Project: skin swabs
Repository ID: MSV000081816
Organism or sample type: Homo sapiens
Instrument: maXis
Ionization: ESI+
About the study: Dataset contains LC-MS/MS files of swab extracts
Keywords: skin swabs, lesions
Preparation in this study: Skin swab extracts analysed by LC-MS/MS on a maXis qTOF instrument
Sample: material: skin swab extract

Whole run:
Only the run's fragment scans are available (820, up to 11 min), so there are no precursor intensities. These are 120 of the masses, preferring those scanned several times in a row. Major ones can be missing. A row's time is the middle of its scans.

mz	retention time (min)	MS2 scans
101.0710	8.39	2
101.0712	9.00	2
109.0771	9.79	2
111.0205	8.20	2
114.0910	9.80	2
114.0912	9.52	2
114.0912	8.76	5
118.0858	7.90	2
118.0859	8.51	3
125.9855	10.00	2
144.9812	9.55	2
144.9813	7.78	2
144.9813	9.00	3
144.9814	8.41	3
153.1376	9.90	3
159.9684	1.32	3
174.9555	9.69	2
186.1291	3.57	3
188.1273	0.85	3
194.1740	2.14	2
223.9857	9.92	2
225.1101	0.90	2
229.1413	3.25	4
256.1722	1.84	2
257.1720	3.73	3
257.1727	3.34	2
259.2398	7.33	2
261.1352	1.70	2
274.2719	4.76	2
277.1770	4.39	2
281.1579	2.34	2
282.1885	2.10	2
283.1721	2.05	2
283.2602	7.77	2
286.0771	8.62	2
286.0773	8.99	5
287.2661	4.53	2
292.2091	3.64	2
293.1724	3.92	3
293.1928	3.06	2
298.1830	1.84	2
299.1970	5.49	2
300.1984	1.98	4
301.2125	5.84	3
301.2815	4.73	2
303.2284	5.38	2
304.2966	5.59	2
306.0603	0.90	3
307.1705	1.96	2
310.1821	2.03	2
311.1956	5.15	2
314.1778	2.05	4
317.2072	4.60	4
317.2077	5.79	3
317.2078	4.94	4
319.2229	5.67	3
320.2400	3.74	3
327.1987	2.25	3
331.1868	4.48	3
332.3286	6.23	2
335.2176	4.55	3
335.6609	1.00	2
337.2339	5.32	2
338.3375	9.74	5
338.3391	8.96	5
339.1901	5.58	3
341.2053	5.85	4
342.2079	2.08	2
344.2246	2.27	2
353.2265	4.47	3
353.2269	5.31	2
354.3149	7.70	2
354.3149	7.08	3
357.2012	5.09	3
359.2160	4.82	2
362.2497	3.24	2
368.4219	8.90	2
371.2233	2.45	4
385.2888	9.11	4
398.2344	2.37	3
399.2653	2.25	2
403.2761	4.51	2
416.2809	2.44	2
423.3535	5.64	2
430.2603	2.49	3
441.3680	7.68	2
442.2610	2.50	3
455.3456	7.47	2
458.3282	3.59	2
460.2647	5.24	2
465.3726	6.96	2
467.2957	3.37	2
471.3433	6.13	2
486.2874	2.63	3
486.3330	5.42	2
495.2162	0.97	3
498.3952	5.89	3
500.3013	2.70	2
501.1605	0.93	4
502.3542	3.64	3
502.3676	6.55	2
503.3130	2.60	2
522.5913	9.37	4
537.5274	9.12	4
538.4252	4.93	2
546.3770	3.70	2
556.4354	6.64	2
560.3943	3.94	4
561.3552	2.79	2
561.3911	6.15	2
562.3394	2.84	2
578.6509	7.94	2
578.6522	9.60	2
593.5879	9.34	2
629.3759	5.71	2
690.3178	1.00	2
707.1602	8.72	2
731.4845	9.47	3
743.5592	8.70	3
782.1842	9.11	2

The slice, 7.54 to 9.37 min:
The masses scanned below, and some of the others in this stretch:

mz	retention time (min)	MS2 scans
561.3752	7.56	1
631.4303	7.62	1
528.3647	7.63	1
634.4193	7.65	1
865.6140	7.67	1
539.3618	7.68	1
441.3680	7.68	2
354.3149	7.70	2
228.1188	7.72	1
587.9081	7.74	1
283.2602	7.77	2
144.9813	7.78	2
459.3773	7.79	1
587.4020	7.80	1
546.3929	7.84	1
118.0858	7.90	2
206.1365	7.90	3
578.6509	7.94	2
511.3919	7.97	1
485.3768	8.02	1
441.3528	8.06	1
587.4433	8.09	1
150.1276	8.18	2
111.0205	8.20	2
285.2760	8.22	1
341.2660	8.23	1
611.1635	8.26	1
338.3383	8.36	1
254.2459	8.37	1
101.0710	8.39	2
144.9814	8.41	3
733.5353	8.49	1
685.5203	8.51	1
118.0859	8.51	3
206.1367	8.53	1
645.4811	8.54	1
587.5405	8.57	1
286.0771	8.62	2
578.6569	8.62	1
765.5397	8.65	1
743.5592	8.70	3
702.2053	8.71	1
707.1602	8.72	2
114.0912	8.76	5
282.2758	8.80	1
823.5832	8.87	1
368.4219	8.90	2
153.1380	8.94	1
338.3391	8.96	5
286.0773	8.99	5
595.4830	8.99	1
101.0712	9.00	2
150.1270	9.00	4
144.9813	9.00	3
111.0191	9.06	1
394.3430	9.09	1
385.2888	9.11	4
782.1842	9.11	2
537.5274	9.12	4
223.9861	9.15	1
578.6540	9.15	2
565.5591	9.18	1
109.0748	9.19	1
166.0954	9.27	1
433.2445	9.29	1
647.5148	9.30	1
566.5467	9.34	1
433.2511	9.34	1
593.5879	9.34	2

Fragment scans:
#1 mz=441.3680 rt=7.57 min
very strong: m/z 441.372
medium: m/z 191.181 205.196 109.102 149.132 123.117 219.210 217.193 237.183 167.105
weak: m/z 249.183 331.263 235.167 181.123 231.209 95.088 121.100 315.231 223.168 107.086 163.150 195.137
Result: Ion C30H49O2+, likely [M+H]+ of C30H48O2; structure open.
Peaks: 441.372 = C30H49O2+ (precursor); 331.263 = C22H35O2+ (loss of C8H14); 315.231 = C21H31O2+ (loss of C9H18); 249.183 = C16H25O2+ (loss of C14H24); 237.183 = C15H25O2+; 235.167 = C15H23O2+; 231.209 = C17H27+; 223.168 = C14H23O2+; 219.210 = C16H27+; 217.193 = C16H25+; 205.196 = C15H25+; 195.137 = C12H19O2+; 191.181 = C14H23+; 181.123 = C11H17O2+; 167.105 = C10H15O2+; 149.132 = C11H17+; 123.117 = C9H15+; 121.100 = C9H13+; 109.102 = C8H13+; 107.086 = C8H11+

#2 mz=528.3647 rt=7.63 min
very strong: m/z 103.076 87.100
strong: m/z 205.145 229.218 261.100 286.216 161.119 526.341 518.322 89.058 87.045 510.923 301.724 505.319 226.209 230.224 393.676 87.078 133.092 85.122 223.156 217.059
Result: Low-mass fragments fit 89.058 C4H9O2+, 87.045 C4H7O2+. Commonly read as 89.058 (polyethylene glycol unit), though other structures fit.

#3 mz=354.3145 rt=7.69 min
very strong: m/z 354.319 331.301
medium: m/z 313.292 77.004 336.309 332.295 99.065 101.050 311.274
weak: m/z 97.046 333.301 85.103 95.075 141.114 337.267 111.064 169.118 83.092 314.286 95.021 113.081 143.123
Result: Low-mass fragments fit 99.065 C3H7N4+, 85.103 C6H13+.

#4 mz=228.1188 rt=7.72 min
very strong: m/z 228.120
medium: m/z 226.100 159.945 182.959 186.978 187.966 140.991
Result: Ion formula C9H19NNaO4+; adduct and structure open. Another ion of the same compound would help confirm this.

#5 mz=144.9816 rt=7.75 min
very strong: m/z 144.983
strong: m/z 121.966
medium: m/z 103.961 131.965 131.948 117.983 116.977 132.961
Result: Reads as inorganic or metal-containing ion.

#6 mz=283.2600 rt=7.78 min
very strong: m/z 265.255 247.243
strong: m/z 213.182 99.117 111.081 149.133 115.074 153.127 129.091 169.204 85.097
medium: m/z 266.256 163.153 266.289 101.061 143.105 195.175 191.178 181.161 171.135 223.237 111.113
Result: A weak lead: FA 18:1, C18H34O2, [M+H]+.
Peaks: 265.255 = C18H33O+ (loss of H2O); 247.243 = C18H31+ (loss of 2 H2O); 195.175 = C13H23O+ (loss of C5H12O); 153.127 = C10H17O+ (loss of C8H18O); 149.133 = C11H17+; 143.105 = C8H15O2+ (loss of C10H20); 129.091 = C7H13O2+ (loss of C11H22); 115.074 = C6H11O2+ (loss of C12H24); 111.081 = C7H11O+ (loss of C11H24O); 101.061 = C5H9O2+ (loss of C13H26); 99.117 = C7H15+ (loss of C11H20O2)

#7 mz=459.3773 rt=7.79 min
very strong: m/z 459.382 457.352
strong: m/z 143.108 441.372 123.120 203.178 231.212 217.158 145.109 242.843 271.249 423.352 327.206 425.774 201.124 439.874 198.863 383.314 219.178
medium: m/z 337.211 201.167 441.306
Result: Best ion formula, uncertain: C30H51O3+. This scan alone may not settle the call. Much of the strong signal is not assigned to this ion.

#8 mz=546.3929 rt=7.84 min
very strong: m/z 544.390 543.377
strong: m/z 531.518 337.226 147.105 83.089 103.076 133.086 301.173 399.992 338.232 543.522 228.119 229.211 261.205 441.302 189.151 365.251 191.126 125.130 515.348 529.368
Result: Losses from the precursor: NH3 to 529.368, CH5N to 515.348.

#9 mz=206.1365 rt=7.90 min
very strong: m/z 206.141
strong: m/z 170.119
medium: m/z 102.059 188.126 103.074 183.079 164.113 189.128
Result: Ion formula C9H20NO4+; adduct and structure open. This scan alone may not settle the call.

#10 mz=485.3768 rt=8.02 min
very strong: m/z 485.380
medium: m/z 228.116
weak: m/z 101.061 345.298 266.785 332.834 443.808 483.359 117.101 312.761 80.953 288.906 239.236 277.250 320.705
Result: Best ion formula, uncertain: C26H54NaO6+. Another ion of the same compound would help confirm this.

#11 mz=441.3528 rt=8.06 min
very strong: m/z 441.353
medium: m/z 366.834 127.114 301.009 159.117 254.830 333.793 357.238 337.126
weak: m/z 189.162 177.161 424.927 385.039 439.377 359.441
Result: Best ion formula, uncertain: C24H50NaO5+. Another ion of the same compound would help confirm this.

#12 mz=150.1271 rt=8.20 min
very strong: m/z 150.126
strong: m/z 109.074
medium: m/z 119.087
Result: Best ion formula, uncertain: C10H16N+. This scan alone may not settle the call.

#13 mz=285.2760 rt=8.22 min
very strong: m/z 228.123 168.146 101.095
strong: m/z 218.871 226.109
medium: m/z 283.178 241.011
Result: Best ion formula, uncertain: C18H37O2+. This scan alone may not settle the call.

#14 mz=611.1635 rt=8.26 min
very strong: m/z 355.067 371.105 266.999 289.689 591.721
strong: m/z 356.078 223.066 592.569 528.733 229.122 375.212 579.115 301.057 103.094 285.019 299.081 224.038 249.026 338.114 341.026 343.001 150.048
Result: Best ion formula, uncertain: C27H31O16+. Another ion of the same compound would help confirm this. Much of the strong signal is not assigned to this ion.

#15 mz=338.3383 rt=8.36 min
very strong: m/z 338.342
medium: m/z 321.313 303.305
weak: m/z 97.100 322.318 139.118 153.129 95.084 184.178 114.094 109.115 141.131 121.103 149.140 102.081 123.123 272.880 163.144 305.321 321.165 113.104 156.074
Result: Best ion formula, uncertain: C22H44NO+.

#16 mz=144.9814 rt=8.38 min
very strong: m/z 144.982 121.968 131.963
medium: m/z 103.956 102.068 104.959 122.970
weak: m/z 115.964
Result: Best ion formula, uncertain: C5H2N2NaS+. This scan alone may not settle the call. Much of the strong signal is not assigned to this ion.

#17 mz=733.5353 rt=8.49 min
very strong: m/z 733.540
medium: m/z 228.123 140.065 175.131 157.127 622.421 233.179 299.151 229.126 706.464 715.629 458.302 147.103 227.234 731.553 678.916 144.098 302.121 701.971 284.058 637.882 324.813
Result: Best ion formula, uncertain: C38H78NaO11+. Another ion of the same compound would help confirm this.

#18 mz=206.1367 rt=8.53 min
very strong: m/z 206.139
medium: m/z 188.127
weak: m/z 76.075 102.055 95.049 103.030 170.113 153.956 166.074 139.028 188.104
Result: [M+H]+ of C9H19NO4, probably Dexpanthenol, CC(C)(CO)C(O)C(=O)NCCCO. Class: Fatty Acyls.
Possible structures for C9H19NO4 [M+H]+ (probability): Dexpanthenol, CC(C)(CO)C(O)C(=O)NCCCO 0.80; other 0.20
Peaks: 206.139 = C9H20NO4+ (precursor); 188.127 = C9H18NO3+ (loss of H2O); 102.055 = C4H8NO2+ (loss of C5H12O2); 95.049 = C6H7O+; 76.075 = C3H10NO+ (loss of C6H10O3)

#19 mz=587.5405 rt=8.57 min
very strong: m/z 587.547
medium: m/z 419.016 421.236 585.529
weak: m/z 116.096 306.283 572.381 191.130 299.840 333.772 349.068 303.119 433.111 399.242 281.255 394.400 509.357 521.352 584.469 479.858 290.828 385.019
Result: Ion formula C36H72N2NaO2+; adduct and structure open. Another ion of the same compound would help confirm this.

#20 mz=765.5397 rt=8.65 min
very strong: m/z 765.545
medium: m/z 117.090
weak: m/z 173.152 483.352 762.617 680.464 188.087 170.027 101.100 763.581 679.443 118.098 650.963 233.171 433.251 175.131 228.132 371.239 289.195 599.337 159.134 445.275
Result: Best ion formula, uncertain: C42H79NaO8P+. Another ion of the same compound would help confirm this.

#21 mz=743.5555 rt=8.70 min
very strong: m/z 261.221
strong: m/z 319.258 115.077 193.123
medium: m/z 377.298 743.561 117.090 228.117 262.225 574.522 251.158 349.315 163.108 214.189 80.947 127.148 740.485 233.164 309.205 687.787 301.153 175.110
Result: Best ion formula, uncertain: C42H80O8P+. Another ion of the same compound would help confirm this.
Peaks: 743.561 = C42H80O8P+ (precursor); 309.205 = C18H29O4+; 301.153 = C15H26O4P+; 261.221 = C18H29O+; 193.123 = C12H17O2+; 175.110 = C12H15O+; 127.148 = C9H19+; 117.090 = C6H13O2+; 115.077 = C6H11O2+

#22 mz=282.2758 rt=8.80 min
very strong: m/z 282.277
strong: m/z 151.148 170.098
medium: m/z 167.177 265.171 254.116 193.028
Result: Best ion formula, uncertain: C18H36NO+. Possibly formed in the source.

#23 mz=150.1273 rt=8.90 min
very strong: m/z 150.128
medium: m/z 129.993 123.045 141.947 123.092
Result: Best ion formula, uncertain: C10H16N+. This scan alone may not settle the call.

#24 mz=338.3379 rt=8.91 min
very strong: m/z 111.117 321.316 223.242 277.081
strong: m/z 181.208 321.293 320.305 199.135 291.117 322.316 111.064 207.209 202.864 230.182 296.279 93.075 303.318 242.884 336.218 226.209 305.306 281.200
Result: Best ion formula, uncertain: C22H44NO+. This scan alone may not settle the call.

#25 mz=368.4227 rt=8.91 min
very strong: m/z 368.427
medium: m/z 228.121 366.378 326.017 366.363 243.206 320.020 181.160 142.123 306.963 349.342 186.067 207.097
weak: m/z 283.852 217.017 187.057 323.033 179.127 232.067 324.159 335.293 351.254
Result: Best ion formula, uncertain: C25H54N+. This scan alone may not settle the call.

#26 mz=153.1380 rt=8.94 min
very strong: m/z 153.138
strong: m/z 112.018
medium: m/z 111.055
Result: Ion formula C9H17N2+; adduct and structure open. This scan alone may not settle the call.

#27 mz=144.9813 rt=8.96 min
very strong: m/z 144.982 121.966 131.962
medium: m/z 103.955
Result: Reads as inorganic or metal-containing ion.

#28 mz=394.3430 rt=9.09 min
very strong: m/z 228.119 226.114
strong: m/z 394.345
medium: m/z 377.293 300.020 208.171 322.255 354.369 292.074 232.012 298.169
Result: Best ion formula, uncertain: C28H44N+. This scan alone may not settle the call. Much of the strong signal is not assigned to this ion.

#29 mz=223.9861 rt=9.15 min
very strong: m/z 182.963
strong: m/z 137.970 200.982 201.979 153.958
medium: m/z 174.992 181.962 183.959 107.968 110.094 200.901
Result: Reads as inorganic or metal-containing ion. This scan alone may not settle the call.

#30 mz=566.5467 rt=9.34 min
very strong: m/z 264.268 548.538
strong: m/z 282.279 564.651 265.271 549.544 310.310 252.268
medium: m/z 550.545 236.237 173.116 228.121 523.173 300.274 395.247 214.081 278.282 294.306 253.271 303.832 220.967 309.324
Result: A weak lead: Cer 36:1;O2, C36H71NO3, [M+H]+.
Peaks: 548.538 = C36H70NO2+ (loss of H2O); 310.310 = C20H40NO+; 282.279 = C18H36NO+; 278.282 = C19H36N+; 264.268 = C18H34N+; 252.268 = C17H34N+; 236.237 = C16H30N+; 173.116 = C9H17O3+

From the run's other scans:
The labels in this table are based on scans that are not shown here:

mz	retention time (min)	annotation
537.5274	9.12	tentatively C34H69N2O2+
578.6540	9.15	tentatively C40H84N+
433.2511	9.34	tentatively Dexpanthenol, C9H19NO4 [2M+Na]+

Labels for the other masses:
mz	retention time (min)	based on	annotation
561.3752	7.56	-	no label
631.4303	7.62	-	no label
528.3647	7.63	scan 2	no label
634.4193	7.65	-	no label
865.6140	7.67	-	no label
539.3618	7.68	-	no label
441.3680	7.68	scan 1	probably C30H48O2 [M+H]+
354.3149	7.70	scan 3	no label
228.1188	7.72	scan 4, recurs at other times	probably C9H19NNaO4+ (perhaps background, or a peak's tail)
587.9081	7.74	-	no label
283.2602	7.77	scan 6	tentatively FA 18:1, C18H34O2 [M+H]+
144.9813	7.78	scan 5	probably an inorganic or metal-containing ion
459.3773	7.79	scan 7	tentatively C30H51O3+ (the spectrum may be mixed)
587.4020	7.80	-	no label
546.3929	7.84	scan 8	no label
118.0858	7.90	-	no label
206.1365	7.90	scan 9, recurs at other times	probably C9H20NO4+ (perhaps background, or a peak's tail)
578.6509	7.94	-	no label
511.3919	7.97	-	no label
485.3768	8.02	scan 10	tentatively C26H54NaO6+
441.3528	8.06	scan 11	tentatively C24H50NaO5+
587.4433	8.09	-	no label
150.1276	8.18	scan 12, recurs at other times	tentatively C10H16N+ (perhaps background, or a peak's tail)
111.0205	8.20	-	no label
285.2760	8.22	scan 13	tentatively C18H37O2+
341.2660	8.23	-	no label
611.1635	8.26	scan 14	tentatively C27H31O16+ (the spectrum may be mixed)
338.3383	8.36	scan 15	tentatively C22H44NO+
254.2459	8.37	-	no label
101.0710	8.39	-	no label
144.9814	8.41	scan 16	tentatively C5H2N2NaS+ (the spectrum may be mixed)
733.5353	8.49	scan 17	tentatively C38H78NaO11+
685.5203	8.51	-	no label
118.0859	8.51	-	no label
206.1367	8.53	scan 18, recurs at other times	likely Dexpanthenol, C9H19NO4 [M+H]+ (perhaps background, or a peak's tail)
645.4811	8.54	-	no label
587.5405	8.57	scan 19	probably C36H72N2NaO2+
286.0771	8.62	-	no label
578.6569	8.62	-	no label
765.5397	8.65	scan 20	tentatively C42H79NaO8P+
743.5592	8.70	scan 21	tentatively C42H80O8P+
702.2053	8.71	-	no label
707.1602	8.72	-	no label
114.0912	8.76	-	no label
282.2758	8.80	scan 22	tentatively C18H36NO+
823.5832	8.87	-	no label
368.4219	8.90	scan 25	tentatively C25H54N+
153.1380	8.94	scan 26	probably C9H17N2+
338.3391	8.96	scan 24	tentatively C22H44NO+
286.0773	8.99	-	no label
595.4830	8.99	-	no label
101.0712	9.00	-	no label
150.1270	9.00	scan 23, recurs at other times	tentatively C10H16N+ (perhaps background, or a peak's tail)
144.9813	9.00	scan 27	probably an inorganic or metal-containing ion
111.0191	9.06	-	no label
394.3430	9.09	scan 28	tentatively C28H44N+ (the spectrum may be mixed)
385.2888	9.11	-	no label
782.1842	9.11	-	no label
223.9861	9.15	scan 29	probably an inorganic or metal-containing ion
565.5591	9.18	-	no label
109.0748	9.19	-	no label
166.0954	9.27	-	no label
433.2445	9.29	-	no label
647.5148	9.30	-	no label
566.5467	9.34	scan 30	tentatively Cer 36:1;O2, C36H71NO3 [M+H]+
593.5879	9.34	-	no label